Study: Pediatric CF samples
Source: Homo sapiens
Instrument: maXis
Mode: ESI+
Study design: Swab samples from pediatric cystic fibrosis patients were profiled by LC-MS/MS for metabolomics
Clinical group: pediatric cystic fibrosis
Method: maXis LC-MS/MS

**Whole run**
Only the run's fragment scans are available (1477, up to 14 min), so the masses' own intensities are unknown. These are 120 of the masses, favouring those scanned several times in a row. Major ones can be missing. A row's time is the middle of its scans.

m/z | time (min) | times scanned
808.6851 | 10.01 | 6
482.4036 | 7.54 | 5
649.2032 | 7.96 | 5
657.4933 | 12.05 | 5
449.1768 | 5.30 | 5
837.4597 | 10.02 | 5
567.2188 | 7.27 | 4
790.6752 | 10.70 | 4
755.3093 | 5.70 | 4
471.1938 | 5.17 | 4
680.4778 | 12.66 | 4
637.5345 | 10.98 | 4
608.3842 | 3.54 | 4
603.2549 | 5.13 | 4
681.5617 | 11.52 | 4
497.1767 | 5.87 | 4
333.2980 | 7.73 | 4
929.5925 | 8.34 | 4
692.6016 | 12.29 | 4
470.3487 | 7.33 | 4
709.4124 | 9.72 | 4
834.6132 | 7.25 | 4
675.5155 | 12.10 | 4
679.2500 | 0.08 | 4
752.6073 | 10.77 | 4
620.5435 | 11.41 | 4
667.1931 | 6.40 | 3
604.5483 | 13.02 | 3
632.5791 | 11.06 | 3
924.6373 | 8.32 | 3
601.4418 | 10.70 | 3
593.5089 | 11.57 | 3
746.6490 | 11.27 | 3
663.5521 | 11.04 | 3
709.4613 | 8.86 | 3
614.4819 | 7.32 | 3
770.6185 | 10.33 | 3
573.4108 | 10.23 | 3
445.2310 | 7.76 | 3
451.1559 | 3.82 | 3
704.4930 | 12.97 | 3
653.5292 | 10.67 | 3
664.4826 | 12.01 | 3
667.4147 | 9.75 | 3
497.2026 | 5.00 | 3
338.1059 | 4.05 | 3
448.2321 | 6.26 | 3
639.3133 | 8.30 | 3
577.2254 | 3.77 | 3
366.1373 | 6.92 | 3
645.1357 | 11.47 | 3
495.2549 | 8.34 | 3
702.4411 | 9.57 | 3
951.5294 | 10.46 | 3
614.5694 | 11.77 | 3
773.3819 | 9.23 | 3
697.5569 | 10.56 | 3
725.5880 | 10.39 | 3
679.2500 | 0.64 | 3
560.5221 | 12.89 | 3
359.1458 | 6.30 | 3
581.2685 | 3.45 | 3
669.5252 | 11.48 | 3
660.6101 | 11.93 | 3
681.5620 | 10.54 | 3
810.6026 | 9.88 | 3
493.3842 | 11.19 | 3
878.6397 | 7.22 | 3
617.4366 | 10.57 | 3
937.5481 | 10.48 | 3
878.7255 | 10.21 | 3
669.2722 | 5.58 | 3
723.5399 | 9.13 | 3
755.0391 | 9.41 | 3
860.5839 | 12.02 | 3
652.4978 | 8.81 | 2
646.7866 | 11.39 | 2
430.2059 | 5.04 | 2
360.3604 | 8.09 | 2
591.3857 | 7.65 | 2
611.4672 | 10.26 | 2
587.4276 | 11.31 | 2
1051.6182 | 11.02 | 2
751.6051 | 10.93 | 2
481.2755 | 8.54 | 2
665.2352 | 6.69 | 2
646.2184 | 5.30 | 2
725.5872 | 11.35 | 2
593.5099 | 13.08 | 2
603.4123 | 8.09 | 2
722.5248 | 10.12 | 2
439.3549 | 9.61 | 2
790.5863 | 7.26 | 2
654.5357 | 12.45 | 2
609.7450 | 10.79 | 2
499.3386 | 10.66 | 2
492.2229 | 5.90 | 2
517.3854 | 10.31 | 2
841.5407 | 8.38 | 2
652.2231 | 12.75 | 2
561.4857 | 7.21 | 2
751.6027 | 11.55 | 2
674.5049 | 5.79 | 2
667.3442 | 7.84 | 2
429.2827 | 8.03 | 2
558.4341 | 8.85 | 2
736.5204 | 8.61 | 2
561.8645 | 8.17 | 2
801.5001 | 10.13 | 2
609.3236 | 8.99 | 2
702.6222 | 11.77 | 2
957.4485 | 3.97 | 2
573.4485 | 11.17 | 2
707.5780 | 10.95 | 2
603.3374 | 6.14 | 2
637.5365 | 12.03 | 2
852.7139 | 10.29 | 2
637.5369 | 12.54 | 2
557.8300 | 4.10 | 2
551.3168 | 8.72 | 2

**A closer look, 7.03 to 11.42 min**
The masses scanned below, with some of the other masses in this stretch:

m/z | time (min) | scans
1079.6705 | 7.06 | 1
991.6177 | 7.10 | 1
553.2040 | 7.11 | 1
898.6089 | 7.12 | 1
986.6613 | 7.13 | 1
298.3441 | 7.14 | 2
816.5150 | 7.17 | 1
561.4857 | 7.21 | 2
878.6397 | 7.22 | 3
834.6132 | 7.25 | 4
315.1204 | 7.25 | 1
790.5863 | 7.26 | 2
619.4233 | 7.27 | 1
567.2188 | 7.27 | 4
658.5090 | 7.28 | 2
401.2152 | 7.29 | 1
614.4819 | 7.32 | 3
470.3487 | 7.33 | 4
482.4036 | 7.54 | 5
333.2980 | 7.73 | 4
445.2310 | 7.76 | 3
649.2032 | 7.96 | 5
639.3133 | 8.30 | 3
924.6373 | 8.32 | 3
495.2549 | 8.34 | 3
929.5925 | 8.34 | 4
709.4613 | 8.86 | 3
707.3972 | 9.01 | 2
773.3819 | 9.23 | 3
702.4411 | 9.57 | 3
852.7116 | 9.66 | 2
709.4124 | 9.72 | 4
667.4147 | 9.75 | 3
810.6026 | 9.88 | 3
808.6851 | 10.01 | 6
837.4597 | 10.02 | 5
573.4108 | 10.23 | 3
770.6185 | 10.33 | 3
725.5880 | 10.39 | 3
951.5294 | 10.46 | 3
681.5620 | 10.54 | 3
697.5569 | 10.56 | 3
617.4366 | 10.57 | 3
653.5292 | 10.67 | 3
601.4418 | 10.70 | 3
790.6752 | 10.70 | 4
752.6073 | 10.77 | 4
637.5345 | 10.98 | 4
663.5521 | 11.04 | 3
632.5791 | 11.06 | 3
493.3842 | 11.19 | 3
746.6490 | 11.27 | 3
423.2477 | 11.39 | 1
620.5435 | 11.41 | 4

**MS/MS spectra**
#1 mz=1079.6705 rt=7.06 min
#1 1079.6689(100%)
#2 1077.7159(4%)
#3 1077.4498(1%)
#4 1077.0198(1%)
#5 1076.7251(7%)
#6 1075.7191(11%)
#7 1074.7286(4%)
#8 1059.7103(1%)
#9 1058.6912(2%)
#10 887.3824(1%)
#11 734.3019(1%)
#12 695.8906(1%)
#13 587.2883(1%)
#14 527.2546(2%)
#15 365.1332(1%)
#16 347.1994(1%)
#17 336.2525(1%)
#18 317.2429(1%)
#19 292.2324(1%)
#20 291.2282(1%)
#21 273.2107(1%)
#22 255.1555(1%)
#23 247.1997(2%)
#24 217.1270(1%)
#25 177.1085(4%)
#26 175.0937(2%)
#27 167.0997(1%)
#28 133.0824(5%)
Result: No confident match or formula.

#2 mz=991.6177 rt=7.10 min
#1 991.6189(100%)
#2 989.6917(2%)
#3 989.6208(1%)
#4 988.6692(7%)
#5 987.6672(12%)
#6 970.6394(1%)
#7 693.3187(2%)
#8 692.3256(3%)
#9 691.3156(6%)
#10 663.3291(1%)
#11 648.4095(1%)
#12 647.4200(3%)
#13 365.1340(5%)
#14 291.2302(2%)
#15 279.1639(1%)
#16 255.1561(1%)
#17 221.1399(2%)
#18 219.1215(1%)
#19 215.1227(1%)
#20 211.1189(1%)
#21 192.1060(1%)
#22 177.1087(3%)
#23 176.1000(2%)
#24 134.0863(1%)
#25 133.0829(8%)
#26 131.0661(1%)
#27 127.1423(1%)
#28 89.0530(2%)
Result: Tentative composition C49H92NaO18+. Another ion of the same compound would help confirm this.

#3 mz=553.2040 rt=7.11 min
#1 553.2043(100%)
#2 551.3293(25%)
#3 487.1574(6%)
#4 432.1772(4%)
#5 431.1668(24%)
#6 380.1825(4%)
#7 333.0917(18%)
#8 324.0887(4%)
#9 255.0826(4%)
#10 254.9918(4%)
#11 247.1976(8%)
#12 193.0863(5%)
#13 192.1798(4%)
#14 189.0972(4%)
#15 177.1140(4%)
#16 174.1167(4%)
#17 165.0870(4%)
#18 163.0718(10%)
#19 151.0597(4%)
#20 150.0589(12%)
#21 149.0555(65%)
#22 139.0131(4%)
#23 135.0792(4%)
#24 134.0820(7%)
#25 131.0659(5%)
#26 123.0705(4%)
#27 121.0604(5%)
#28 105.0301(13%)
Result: Tentative composition C28H34NaO10+. This scan alone may not settle the call.

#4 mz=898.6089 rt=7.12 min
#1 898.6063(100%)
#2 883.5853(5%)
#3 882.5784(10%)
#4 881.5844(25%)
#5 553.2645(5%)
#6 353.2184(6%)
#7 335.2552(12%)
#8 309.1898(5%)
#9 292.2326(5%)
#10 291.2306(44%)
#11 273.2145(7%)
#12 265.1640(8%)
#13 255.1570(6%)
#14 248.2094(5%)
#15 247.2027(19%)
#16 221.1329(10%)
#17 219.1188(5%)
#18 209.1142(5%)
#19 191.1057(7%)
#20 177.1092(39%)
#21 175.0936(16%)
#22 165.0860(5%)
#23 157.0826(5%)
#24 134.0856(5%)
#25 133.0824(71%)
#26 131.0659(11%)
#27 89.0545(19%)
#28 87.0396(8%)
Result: Tentative composition C45H88NO16+. This scan alone may not settle the call.

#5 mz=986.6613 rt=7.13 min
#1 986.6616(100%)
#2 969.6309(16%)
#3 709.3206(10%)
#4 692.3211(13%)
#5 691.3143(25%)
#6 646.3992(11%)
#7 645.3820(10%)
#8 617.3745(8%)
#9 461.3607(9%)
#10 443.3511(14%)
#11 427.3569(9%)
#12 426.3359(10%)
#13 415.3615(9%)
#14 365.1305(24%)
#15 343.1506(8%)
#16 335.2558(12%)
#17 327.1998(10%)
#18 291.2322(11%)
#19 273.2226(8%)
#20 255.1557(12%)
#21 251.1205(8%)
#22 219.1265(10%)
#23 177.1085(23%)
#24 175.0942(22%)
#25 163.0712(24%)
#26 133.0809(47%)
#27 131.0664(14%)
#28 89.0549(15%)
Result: Tentative composition C49H96NO18+. This scan alone may not settle the call.

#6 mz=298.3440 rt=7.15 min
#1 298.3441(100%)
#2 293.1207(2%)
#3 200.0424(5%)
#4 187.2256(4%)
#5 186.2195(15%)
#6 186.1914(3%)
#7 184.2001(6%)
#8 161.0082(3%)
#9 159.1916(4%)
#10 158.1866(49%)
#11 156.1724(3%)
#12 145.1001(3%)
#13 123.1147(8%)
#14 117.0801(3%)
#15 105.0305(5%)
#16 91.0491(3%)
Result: Composition C20H44N+; not identified further. This scan alone may not settle the call.

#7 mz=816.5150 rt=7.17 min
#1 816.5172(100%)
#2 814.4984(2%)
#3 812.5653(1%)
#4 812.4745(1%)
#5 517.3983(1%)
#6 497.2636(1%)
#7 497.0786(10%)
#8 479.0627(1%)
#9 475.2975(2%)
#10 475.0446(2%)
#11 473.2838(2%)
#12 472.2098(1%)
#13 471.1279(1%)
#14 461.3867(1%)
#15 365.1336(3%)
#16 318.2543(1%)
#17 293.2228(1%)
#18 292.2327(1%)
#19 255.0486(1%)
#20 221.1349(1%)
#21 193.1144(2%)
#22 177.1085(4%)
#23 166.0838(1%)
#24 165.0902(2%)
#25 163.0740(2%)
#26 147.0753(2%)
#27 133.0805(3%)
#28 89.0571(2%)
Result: Tentative composition C46H75NO9P+. This scan alone may not settle the call.

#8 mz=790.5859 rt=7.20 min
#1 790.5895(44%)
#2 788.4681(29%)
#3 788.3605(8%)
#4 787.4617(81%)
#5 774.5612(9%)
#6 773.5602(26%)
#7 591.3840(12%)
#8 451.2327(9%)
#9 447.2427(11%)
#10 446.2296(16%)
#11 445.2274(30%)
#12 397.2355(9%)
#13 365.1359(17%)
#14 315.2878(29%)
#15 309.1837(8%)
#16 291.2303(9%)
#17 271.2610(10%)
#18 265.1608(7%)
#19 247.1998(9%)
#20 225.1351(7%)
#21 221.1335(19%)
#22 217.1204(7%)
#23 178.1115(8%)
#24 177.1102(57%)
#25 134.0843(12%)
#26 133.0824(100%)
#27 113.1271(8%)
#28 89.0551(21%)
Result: Tentative composition C39H84NO14+. This scan alone may not settle the call. Some main peaks are unassigned, so the spectrum may be mixed.

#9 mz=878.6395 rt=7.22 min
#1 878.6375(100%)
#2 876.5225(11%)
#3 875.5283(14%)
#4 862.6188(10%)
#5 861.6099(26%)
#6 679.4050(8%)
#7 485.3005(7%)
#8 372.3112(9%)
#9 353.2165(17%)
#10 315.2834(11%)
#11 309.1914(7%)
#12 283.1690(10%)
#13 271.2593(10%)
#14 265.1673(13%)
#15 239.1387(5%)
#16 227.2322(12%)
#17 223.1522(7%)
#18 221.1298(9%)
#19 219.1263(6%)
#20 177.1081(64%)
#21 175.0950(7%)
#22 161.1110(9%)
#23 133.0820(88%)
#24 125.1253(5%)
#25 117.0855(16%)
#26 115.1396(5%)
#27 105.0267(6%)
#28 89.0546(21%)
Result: Tentative composition C43H92NO16+. Some main peaks are unassigned, so the spectrum may be mixed.

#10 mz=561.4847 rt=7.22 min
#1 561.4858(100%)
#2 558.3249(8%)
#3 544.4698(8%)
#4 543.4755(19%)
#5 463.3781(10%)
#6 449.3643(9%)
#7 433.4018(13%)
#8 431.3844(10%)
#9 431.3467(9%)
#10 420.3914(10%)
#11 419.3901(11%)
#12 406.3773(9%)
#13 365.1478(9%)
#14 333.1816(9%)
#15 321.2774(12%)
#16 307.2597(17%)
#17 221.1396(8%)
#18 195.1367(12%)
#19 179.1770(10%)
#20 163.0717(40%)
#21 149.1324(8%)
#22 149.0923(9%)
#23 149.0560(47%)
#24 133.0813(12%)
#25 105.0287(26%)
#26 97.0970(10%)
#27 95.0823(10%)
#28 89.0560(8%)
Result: Tentative composition C36H65O4+. This scan alone may not settle the call.

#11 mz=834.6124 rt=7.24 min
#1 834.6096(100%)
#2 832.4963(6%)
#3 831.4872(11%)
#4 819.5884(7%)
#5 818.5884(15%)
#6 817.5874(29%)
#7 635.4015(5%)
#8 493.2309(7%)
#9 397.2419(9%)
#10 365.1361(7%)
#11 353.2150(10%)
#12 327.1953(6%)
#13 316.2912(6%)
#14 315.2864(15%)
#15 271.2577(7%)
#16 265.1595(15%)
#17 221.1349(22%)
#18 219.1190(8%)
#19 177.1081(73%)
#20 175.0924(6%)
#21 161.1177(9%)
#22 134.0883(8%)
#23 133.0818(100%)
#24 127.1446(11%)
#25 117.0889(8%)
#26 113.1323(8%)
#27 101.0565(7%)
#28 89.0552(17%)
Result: Tentative composition C41H88NO15+. This scan alone may not settle the call. Some main peaks are unassigned, so the spectrum may be mixed.

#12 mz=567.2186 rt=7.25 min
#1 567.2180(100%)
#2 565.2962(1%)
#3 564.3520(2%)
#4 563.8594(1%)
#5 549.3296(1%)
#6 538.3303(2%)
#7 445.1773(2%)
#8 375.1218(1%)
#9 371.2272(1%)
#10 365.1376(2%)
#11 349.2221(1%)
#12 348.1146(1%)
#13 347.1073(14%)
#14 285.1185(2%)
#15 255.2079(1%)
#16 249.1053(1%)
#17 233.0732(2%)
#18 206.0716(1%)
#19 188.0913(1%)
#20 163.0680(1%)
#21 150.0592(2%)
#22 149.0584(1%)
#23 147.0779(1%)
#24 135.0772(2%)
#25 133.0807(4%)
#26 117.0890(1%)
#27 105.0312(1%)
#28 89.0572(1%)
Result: Tentative composition C29H36NaO10+.
Ranked candidates for C29H36O10 [M+Na]+:
0.34 10-Deacetylbaccatin III, CC(=O)OC12COC1CC(O)C1(C)C(=O)C(O)C3=C(C)C(O)CC(O)(C(OC(=O)c4ccccc4)C21)C3(C)C
0.66 other

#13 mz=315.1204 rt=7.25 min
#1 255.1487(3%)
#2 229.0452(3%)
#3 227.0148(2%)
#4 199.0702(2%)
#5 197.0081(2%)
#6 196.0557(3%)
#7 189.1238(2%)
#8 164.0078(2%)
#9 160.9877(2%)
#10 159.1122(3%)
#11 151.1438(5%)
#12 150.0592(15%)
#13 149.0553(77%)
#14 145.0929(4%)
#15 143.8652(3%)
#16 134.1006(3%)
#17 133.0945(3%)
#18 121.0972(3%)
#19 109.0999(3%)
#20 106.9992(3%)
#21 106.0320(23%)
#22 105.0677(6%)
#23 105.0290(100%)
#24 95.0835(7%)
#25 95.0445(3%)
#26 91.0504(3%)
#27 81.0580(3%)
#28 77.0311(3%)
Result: Composition C18H19O5+; not identified further. This scan alone may not settle the call. Some main peaks are unassigned, so the spectrum may be mixed.

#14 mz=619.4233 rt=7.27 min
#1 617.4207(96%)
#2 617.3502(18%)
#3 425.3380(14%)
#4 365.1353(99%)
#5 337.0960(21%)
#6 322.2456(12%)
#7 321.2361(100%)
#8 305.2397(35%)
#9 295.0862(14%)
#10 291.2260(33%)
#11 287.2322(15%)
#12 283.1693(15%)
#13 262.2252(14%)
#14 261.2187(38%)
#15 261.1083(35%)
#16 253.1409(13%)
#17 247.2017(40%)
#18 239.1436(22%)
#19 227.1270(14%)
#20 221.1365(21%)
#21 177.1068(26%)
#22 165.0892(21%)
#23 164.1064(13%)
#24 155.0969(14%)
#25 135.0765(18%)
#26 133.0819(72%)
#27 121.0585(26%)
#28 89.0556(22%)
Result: Unassigned.

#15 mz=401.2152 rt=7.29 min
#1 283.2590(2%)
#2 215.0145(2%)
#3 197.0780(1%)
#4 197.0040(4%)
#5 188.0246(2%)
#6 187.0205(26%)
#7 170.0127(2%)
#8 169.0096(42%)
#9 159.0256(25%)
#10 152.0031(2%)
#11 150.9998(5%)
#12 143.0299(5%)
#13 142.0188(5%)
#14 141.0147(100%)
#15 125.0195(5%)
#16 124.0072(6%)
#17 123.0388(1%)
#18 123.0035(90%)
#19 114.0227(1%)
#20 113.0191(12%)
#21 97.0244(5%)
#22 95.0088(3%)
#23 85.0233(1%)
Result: Likely formula C20H32O8 ([M+H]+, ion C20H33O8+). Some main peaks are unassigned, so the spectrum may be mixed.

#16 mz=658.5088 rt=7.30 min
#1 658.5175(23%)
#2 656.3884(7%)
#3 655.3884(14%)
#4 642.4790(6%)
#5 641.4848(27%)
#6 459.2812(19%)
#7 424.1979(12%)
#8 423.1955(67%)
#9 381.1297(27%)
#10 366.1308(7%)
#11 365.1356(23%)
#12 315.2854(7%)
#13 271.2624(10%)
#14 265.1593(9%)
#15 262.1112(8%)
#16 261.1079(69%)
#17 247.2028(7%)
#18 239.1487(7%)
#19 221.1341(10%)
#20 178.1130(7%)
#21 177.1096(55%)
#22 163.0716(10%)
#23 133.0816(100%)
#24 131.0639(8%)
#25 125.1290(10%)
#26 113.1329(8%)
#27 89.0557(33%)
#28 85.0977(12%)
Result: Composition C33H72NO11+; not identified further. This scan alone may not settle the call. Some main peaks are unassigned, so the spectrum may be mixed.

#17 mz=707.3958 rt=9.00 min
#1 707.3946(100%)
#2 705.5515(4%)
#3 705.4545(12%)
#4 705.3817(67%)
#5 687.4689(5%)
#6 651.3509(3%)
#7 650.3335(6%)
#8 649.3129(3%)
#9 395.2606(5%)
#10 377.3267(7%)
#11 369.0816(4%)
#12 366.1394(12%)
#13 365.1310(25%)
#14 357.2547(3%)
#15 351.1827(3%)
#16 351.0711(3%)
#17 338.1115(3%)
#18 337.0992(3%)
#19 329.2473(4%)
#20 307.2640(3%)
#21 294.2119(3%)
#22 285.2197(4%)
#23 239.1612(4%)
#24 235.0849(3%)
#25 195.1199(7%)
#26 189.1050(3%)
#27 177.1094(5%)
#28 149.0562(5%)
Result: Peaks explained: 377.3267 C21H45O5+, 329.2473 C22H33O2+, 149.0562 C7H10NaO2+. Tentative composition C36H60NaO12+.

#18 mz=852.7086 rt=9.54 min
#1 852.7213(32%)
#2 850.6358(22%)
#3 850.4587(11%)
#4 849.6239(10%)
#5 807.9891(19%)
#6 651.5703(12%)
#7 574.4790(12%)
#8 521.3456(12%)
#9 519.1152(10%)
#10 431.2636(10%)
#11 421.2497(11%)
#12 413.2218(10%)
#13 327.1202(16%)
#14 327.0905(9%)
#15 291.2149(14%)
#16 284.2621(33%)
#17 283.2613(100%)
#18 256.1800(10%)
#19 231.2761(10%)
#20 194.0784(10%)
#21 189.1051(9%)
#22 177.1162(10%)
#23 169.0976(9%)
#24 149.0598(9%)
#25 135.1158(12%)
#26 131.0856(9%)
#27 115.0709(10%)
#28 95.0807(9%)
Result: By mass alone: 135.1158 C10H15+, 131.0856 C10H11+.

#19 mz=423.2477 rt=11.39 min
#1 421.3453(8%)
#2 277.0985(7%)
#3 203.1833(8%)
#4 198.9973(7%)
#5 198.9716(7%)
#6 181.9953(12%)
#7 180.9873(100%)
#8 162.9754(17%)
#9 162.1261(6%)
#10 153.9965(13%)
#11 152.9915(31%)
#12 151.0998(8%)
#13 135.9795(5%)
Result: Tentative composition C20H40O7P+. This scan alone may not settle the call. Some main peaks are unassigned, so the spectrum may be mixed.

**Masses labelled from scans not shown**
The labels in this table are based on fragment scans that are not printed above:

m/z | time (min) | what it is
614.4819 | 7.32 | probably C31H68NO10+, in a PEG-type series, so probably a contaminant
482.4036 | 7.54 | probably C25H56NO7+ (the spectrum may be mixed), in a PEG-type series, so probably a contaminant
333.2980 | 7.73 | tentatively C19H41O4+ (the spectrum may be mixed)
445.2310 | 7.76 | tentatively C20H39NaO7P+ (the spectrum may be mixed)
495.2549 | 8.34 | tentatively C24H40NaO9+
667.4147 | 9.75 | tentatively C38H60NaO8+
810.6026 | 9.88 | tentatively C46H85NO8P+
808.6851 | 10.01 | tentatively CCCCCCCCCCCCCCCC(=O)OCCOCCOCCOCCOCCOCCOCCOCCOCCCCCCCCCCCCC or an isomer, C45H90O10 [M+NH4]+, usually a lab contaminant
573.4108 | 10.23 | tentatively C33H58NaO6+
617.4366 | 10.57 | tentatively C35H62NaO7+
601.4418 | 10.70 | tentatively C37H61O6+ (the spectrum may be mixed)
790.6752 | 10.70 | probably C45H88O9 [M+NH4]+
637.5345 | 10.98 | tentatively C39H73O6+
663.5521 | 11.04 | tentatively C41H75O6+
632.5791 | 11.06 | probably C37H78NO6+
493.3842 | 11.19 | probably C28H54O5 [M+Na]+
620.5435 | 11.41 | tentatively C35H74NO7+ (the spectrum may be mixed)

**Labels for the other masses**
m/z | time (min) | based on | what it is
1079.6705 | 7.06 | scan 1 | unlabelled
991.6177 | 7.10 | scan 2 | tentatively C49H92NaO18+
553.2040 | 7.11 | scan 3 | tentatively C28H34NaO10+
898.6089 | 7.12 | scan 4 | tentatively C45H88NO16+
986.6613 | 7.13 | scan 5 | tentatively C49H96NO18+
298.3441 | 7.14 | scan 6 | probably C20H44N+
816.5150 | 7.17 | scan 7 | tentatively C46H75NO9P+
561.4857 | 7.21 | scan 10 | tentatively C36H65O4+
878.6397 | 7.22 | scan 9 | tentatively C43H92NO16+ (the spectrum may be mixed)
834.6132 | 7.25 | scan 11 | tentatively C41H88NO15+ (the spectrum may be mixed)
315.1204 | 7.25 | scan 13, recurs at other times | probably C18H19O5+ (the spectrum may be mixed) (perhaps background, or a peak's tail)
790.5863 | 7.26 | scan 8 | tentatively C39H84NO14+ (the spectrum may be mixed)
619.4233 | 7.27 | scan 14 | unlabelled
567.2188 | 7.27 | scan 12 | tentatively C29H36NaO10+
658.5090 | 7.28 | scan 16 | probably C33H72NO11+ (the spectrum may be mixed), in a PEG-type series, so probably a contaminant
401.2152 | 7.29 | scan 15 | probably C20H32O8 [M+H]+ (the spectrum may be mixed)
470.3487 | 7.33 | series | likely an ethoxylated polymer, in a series with steps of C2H4O
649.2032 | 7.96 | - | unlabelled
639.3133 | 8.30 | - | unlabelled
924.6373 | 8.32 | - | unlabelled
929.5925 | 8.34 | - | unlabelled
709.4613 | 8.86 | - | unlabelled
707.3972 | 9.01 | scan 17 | tentatively C36H60NaO12+
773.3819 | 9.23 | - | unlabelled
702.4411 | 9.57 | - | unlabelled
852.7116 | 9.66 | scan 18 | unlabelled
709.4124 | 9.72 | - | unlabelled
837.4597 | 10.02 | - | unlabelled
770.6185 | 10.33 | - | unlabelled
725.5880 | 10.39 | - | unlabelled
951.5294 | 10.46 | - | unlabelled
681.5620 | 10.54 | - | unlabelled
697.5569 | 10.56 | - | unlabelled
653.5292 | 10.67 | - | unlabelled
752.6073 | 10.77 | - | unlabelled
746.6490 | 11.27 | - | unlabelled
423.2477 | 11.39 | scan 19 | tentatively C20H40O7P+ (the spectrum may be mixed)